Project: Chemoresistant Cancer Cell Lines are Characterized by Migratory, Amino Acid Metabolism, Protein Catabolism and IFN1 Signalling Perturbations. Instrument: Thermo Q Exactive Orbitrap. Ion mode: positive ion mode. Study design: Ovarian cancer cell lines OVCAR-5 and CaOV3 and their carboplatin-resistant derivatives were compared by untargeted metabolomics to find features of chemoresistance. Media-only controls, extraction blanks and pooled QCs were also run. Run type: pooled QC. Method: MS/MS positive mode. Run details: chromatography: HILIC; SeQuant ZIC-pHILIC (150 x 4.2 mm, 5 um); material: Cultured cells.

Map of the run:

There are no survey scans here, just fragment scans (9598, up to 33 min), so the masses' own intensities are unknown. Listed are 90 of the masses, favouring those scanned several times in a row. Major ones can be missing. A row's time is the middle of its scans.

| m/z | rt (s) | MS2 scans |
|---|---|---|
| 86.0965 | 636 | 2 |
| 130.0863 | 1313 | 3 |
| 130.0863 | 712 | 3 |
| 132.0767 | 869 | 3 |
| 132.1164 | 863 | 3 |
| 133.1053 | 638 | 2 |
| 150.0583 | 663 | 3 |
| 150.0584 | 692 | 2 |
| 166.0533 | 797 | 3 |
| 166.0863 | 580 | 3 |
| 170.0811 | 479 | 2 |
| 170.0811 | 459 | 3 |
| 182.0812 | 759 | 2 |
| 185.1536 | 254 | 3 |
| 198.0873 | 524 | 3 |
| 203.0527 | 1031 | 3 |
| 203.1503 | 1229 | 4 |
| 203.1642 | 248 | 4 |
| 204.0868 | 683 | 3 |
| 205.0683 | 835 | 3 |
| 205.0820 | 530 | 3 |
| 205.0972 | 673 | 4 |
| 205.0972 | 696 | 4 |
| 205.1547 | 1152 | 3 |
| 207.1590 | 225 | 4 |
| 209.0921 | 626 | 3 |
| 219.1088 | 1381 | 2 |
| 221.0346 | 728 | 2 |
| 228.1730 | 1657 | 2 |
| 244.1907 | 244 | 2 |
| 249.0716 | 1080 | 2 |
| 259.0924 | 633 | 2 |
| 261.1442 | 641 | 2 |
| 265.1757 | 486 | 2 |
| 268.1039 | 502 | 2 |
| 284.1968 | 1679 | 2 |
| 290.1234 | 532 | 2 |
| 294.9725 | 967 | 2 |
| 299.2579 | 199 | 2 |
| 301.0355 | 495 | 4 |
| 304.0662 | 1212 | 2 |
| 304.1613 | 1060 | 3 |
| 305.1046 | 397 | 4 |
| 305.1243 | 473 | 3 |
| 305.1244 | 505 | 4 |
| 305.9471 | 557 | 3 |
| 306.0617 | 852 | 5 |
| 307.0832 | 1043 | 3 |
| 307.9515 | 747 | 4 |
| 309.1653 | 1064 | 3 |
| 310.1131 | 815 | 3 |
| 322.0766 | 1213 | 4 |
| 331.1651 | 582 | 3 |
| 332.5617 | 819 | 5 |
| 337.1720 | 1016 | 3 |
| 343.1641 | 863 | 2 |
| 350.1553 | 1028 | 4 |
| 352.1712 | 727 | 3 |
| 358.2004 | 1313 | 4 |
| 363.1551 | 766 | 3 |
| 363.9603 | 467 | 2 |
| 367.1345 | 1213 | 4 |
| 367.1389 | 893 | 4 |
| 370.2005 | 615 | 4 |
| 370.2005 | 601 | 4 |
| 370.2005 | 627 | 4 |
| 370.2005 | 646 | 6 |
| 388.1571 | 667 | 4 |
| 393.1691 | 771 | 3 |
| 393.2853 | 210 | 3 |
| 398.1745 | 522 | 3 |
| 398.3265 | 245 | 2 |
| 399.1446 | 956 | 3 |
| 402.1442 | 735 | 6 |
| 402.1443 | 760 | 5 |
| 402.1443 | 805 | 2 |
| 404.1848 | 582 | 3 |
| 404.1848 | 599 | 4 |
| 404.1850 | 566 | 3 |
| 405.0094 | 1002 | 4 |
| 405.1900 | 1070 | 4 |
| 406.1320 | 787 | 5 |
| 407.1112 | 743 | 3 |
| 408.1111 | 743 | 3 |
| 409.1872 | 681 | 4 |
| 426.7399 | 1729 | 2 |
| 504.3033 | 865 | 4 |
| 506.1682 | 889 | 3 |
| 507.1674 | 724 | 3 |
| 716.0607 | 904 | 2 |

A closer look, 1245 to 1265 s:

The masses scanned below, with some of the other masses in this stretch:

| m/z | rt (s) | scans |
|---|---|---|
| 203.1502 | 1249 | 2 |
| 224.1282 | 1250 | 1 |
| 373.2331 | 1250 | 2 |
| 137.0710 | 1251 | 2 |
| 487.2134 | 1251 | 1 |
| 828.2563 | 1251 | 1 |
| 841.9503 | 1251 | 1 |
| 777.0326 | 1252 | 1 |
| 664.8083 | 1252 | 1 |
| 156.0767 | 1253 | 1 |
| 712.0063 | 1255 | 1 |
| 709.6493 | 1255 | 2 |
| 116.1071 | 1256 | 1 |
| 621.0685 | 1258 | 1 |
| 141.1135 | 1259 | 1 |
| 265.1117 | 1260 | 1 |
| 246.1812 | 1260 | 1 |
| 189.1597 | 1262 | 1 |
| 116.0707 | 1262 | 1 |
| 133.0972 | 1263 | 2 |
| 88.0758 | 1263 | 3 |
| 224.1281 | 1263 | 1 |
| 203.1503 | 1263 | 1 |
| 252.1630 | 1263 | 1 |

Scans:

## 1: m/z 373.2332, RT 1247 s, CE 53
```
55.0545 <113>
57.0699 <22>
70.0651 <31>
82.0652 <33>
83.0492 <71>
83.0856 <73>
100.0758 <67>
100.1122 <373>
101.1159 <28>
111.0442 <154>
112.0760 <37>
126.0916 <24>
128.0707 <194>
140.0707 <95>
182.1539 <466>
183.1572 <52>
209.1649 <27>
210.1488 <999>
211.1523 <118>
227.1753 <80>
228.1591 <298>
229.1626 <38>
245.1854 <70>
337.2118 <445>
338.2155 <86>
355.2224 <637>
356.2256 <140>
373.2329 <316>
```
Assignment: Ion formula C18H33N2O6+; adduct and structure open.
Fragment ions: 55.0545 C4H7+; 83.0492 C5H7O+; 83.0856 C6H11+; 100.0758 C5H10NO+; 100.1122 C6H14N+; 111.0442 C6H7O2+; 128.0707 C6H10NO2+; 140.0707 C7H10NO2+; 182.1539 C11H20NO+; 210.1488 C12H20NO2+; 227.1753 C12H23N2O2+; 228.1591 C12H22NO3+; 245.1854 C12H25N2O3+; 337.2118 C18H29N2O4+; 355.2224 C18H31N2O5+; 373.2329 C18H33N2O6+ (precursor)

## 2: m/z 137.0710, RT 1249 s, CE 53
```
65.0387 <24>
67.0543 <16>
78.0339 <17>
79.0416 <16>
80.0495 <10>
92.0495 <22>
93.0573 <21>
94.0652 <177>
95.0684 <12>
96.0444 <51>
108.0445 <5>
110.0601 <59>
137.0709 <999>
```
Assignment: [M]+ of 1-Methylnicotinamide (C7H9N2O); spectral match. C[n+]1cccc(C(N)=O)c1. Compound class: Organoheterocyclic compounds > Pyridines and derivatives.
Fragment ions: 65.0387 C5H5+; 67.0543 C5H7+; 78.0339 C5H4N+; 80.0495 C5H6N+; 92.0495 C6H6N+; 93.0573 C6H7N+•; 94.0652 C6H8N+; 96.0444 C5H6NO+; 108.0445 C6H6NO+; 110.0601 C6H8NO+; 137.0709 C7H9N2O+ (precursor)

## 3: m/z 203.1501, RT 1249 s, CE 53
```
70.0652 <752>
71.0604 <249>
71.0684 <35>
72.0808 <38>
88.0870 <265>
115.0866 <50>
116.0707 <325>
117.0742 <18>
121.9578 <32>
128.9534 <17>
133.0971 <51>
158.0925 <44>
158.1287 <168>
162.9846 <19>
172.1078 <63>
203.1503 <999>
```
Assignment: [M+H]+ of Symmetric dimethylarginine (C8H18N4O2); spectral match. CN=C(NC)NCCCC(N)C(=O)O Ambiguous: N,N-dimethylarginine (CN(C)C(=N)NCCCC(N)C(=O)O) fits too.
Fragment ions: 70.0652 C4H8N+; 71.0604 C3H7N2+; 72.0808 C4H10N+; 88.0870 C3H10N3+; 115.0866 C5H11N2O+; 116.0707 C5H10NO2+; 133.0971 C5H13N2O2+; 158.1287 C7H16N3O+; 172.1078 C7H14N3O2+; 203.1503 C8H19N4O2+ (precursor)

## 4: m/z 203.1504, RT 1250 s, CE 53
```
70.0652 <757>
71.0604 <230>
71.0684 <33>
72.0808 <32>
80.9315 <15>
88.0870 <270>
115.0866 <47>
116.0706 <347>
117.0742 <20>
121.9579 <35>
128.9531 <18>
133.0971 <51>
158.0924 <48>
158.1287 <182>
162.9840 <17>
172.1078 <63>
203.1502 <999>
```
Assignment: C8H18N4O2, seen as [M+H]+. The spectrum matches Symmetric dimethylarginine, CNC(=NC)NCCCC(N)C(=O)O (MSI level 2). Alternative with the same formula: N,N-dimethylarginine (CN(C)C(=N)NCCCC(N)C(=O)O). (Organic acids and derivatives > Carboxylic acids and derivatives).
Fragment ions: 70.0652 C4H8N+; 71.0604 C3H7N2+; 72.0808 C4H10N+; 88.0870 C3H10N3+; 115.0866 C5H11N2O+; 116.0706 C5H10NO2+; 133.0971 C5H13N2O2+; 158.1287 C7H16N3O+; 172.1078 C7H14N3O2+; 203.1502 C8H19N4O2+ (precursor)

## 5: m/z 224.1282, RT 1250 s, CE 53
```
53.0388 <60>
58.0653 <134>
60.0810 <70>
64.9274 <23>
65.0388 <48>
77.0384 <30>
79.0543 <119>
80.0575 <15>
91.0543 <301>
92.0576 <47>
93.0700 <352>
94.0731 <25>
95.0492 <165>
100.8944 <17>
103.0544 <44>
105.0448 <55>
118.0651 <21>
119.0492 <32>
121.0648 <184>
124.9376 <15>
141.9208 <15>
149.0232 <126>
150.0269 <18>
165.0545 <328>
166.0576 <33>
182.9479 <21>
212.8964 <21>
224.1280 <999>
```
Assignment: Ion formula C12H18NO3+; adduct and structure open.
Chance of each structure for C12H18NO3 [M]+: 10% tyrosine betaine, C[N+](C)(C)C(Cc1ccc(O)cc1)C(=O)O; 5% C[N+](C)(C)CC(OC(=O)O)c1ccccc1 (in silico); 85% not listed
Fragment ions: 53.0388 C4H5+; 58.0653 C3H8N+; 60.0810 C3H10N+; 65.0388 C5H5+; 77.0384 C6H5+; 79.0543 C6H7+; 91.0543 C7H7+; 93.0700 C7H9+; 95.0492 C6H7O+; 103.0544 C8H7+; 118.0651 C8H8N+; 119.0492 C8H7O+; 121.0648 C8H9O+; 165.0545 C9H9O3+; 224.1280 C12H18NO3+ (precursor)

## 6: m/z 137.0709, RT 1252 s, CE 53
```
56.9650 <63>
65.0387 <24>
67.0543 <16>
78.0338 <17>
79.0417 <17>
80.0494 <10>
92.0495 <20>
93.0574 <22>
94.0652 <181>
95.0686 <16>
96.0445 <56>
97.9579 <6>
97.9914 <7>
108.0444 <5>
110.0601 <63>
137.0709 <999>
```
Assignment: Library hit: 1-Methylnicotinamide; C7H9N2O; [M]+; C[n+]1cccc(C(N)=O)c1.
Fragment ions: 65.0387 C5H5+; 67.0543 C5H7+; 78.0338 C5H4N+; 80.0494 C5H6N+; 92.0495 C6H6N+; 93.0574 C6H7N+•; 94.0652 C6H8N+; 96.0445 C5H6NO+; 108.0444 C6H6NO+; 110.0601 C6H8NO+; 137.0709 C7H9N2O+ (precursor)

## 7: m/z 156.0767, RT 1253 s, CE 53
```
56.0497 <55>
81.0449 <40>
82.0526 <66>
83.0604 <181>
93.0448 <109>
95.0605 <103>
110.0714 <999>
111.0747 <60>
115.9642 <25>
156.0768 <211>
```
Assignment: Level 2: histidine | C6H9N3O2 | [M+H]+ | NC(Cc1cnc[nH]1)C(=O)O.
Fragment ions: 56.0497 C3H6N+; 81.0449 C4H5N2+ (*Cc1cnc[nH]1); 83.0604 C4H7N2+ (*Cc1cnc[nH]1); 93.0448 C5H5N2+; 95.0605 C5H7N2+; 110.0714 C5H8N3+ histidine immonium; 156.0768 C6H10N3O2+ (precursor)

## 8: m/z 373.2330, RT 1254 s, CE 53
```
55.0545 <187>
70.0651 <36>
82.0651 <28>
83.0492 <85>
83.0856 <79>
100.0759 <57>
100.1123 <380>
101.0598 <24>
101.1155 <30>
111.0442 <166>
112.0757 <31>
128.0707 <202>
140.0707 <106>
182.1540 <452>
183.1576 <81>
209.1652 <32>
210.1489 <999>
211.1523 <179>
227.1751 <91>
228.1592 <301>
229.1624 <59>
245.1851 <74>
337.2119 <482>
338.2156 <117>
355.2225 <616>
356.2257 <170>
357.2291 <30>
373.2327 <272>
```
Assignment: Ion formula C18H33N2O6+; adduct and structure open.
Fragment ions: 55.0545 C4H7+; 83.0492 C5H7O+; 83.0856 C6H11+; 100.0759 C5H10NO+; 100.1123 C6H14N+; 111.0442 C6H7O2+; 128.0707 C6H10NO2+; 140.0707 C7H10NO2+; 182.1540 C11H20NO+; 210.1489 C12H20NO2+; 227.1751 C12H23N2O2+; 228.1592 C12H22NO3+; 337.2119 C18H29N2O4+; 355.2225 C18H31N2O5+; 373.2327 C18H33N2O6+ (precursor)

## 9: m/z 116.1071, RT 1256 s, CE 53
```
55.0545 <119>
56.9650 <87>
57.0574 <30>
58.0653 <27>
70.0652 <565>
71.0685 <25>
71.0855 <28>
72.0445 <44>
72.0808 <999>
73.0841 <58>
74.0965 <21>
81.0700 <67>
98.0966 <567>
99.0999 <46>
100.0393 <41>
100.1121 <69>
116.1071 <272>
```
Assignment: Ion formula C6H14NO+; adduct and structure open.
Fragment ions: 55.0545 C4H7+; 70.0652 C4H8N+; 72.0445 C3H6NO+; 72.0808 C4H10N+; 81.0700 C6H9+; 98.0966 C6H12N+; 116.1071 C6H14NO+ (precursor)

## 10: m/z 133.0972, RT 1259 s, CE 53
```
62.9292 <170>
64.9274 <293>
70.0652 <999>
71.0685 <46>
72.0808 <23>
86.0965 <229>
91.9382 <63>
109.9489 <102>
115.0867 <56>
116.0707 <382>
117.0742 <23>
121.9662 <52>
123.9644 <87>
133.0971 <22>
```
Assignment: Ion formula C5H13N2O2+; adduct and structure open.
Chance of each structure: 11% Ornithine, NCCCC(N)C(=O)O as [M+H]+; 5% Proline, O=C(O)C1CCCN1 as [M+NH4]+; 84% not listed
Fragment ions: 70.0652 C4H8N+; 115.0867 C5H11N2O+; 116.0707 C5H10NO2+; 133.0971 C5H13N2O2+ (precursor)

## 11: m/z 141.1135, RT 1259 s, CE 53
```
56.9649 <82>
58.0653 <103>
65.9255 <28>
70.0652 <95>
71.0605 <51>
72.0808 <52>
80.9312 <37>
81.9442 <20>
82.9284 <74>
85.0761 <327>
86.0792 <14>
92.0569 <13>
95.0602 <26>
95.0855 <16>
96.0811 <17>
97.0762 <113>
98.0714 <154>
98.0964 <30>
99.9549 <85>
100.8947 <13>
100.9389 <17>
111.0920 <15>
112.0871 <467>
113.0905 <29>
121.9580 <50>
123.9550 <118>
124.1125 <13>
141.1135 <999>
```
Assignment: Likely formula C6H12N4 ([M+H]+, ion C6H13N4+).
Fragment ions: 58.0653 C3H8N+; 70.0652 C4H8N+; 71.0605 C3H7N2+; 72.0808 C4H10N+; 85.0761 C4H9N2+; 95.0602 C5H7N2+; 97.0762 C5H9N2+; 98.0714 C4H8N3+; 112.0871 C5H10N3+; 141.1135 C6H13N4+ (precursor)

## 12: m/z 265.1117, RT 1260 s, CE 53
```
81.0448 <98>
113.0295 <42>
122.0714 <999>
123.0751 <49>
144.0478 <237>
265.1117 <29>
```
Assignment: [M]+ of Thiamine (C12H17N4OS); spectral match. Cc1ncc(C[n+]2csc(CCO)c2C)c(=N)[nH]1.
Fragment ions: 81.0448 C4H5N2+; 122.0714 C6H8N3+ (*Cc1cnc(C)[nH]c1=N); 144.0478 C6H10NOS+; 265.1117 C12H17N4OS+ (precursor)

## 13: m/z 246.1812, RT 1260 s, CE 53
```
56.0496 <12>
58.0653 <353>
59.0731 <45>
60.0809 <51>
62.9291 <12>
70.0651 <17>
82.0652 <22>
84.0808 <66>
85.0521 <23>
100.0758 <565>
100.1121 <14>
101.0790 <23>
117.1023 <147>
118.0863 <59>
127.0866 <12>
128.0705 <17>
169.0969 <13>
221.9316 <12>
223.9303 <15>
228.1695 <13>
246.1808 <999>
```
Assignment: Ion formula C11H24N3O3+; adduct and structure open. Likely class: Carboxylic acids and derivatives.
Chance of each structure for C11H24N3O3 [M]+: 22% C[N+](C)(C)CC(=O)NCCCCC(N)C(=O)O; 12% C[N+](C)(C)CC(=O)NC(CCCCN)C(=O)O (in silico); 66% not listed
Fragment ions: 58.0653 C3H8N+; 60.0809 C3H10N+; 84.0808 C5H10N+; 100.0758 C5H10NO+; 117.1023 C5H13N2O+; 118.0863 C5H12NO2+; 246.1808 C11H24N3O3+ (precursor)

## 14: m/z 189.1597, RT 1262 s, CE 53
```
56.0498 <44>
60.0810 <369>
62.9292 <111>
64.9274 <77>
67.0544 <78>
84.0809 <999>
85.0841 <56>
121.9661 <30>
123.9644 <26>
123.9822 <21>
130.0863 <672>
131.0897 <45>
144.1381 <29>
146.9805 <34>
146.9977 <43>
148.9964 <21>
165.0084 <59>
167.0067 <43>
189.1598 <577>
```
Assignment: Level 2: Nepsilon,nepsilon,nepsilon-trimethyllysine | C9H20N2O2 | [M+H]+ | C[N+](C)(C)CCCCC(N)C(=O)[O-]. (Carboxylic acids and derivatives).
Fragment ions: 60.0810 C3H10N+ protonated trimethylamine; 84.0809 C5H10N+; 130.0863 C6H12NO2+; 144.1381 C8H18NO+; 189.1598 C9H21N2O2+ (precursor)

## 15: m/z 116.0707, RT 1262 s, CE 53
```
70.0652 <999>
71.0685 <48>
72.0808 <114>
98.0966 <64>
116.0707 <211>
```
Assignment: Ion formula C5H10NO2+; adduct and structure open. Possibly formed in the source.
Fragment ions: 70.0652 C4H8N+; 72.0808 C4H10N+; 116.0707 C5H10NO2+ (precursor)

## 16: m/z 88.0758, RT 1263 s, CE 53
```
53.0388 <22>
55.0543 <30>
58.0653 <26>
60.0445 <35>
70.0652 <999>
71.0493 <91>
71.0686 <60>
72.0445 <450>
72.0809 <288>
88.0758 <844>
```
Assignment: Ion formula C4H10NO+; adduct and structure open.
Fragment ions: 70.0652 C4H8N+; 71.0493 C4H7O+; 72.0445 C3H6NO+; 88.0758 C4H10NO+ (precursor)

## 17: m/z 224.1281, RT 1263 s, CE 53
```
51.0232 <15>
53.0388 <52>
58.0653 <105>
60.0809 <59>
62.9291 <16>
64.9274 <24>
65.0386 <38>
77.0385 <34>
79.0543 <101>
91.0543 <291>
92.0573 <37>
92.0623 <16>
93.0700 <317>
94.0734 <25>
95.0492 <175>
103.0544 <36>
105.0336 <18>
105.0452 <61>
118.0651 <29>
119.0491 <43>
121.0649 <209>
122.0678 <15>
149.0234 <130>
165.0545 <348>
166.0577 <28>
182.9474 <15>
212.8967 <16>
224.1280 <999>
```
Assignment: Ion formula C12H18NO3+; adduct and structure open.
Chance of each structure for C12H18NO3 [M]+: 10% tyrosine betaine, C[N+](C)(C)C(Cc1ccc(O)cc1)C(=O)O; 5% C[N+](C)(C)CC(OC(=O)O)c1ccccc1 (in silico); 85% not listed
Fragment ions: 51.0232 C4H3+; 53.0388 C4H5+; 58.0653 C3H8N+; 60.0809 C3H10N+; 65.0386 C5H5+; 77.0385 C6H5+; 79.0543 C6H7+; 91.0543 C7H7+; 93.0700 C7H9+; 95.0492 C6H7O+; 103.0544 C8H7+; 105.0336 C7H5O+; 118.0651 C8H8N+; 119.0491 C8H7O+; 121.0649 C8H9O+; 165.0545 C9H9O3+; 224.1280 C12H18NO3+ (precursor)

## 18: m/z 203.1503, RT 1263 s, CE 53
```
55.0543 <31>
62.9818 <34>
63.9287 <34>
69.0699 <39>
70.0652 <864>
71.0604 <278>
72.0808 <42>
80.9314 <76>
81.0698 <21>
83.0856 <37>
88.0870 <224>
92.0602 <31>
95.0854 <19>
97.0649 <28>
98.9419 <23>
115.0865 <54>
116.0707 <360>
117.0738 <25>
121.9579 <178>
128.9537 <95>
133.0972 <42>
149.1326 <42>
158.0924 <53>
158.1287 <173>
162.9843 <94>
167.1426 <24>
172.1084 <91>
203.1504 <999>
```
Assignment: Level 3: C8H18N4O2 | [M+H]+ | Symmetric dimethylarginine or isomer | CN=C(NC)NCCCC(N)C(=O)O Could also be N,N-dimethylarginine (CN(C)C(=N)NCCCC(N)C(=O)O).
Fragment ions: 70.0652 C4H8N+; 71.0604 C3H7N2+; 72.0808 C4H10N+; 88.0870 C3H10N3+; 115.0865 C5H11N2O+; 116.0707 C5H10NO2+; 133.0972 C5H13N2O2+; 158.1287 C7H16N3O+; 172.1084 C7H14N3O2+; 203.1504 C8H19N4O2+ (precursor)

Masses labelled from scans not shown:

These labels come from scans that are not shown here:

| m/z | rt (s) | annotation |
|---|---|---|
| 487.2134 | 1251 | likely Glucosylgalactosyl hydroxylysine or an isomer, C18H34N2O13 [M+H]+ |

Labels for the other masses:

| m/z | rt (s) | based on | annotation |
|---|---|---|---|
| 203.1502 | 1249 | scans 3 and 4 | putatively Symmetric dimethylarginine or an isomer, C8H18N4O2 [M+H]+ |
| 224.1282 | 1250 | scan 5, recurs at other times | C12H18NO3+ (perhaps background, or a peak's tail) |
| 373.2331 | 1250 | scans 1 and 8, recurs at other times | C18H33N2O6+ (perhaps background, or a peak's tail) |
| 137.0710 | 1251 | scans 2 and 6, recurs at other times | putatively 1-Methylnicotinamide, C7H9N2O [M]+ (perhaps background, or a peak's tail) |
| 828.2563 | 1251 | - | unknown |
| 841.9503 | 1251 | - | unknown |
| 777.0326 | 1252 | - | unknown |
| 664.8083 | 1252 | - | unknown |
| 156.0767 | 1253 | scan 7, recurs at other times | putatively histidine, C6H9N3O2 [M+H]+ (perhaps background, or a peak's tail) |
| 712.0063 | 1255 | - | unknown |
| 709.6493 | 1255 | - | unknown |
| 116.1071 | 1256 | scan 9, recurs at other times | C6H14NO+ (perhaps background, or a peak's tail) |
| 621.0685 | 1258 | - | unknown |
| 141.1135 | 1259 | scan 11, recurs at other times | probably C6H12N4 [M+H]+ (perhaps background, or a peak's tail) |
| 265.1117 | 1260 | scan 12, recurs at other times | putatively Thiamine, C12H17N4OS [M]+ (perhaps background, or a peak's tail) |
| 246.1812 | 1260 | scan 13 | C11H24N3O3+ |
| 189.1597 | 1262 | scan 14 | putatively Nepsilon,nepsilon,nepsilon-trimethyllysine, C9H20N2O2 [M+H]+ |
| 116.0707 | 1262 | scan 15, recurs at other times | C5H10NO2+ (perhaps background, or a peak's tail) |
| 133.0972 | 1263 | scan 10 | C5H13N2O2+ |
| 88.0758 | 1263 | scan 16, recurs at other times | C4H10NO+ (perhaps background, or a peak's tail) |
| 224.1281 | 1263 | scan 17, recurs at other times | C12H18NO3+ (perhaps background, or a peak's tail) |
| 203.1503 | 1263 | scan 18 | tentatively Symmetric dimethylarginine or an isomer, C8H18N4O2 [M+H]+ |
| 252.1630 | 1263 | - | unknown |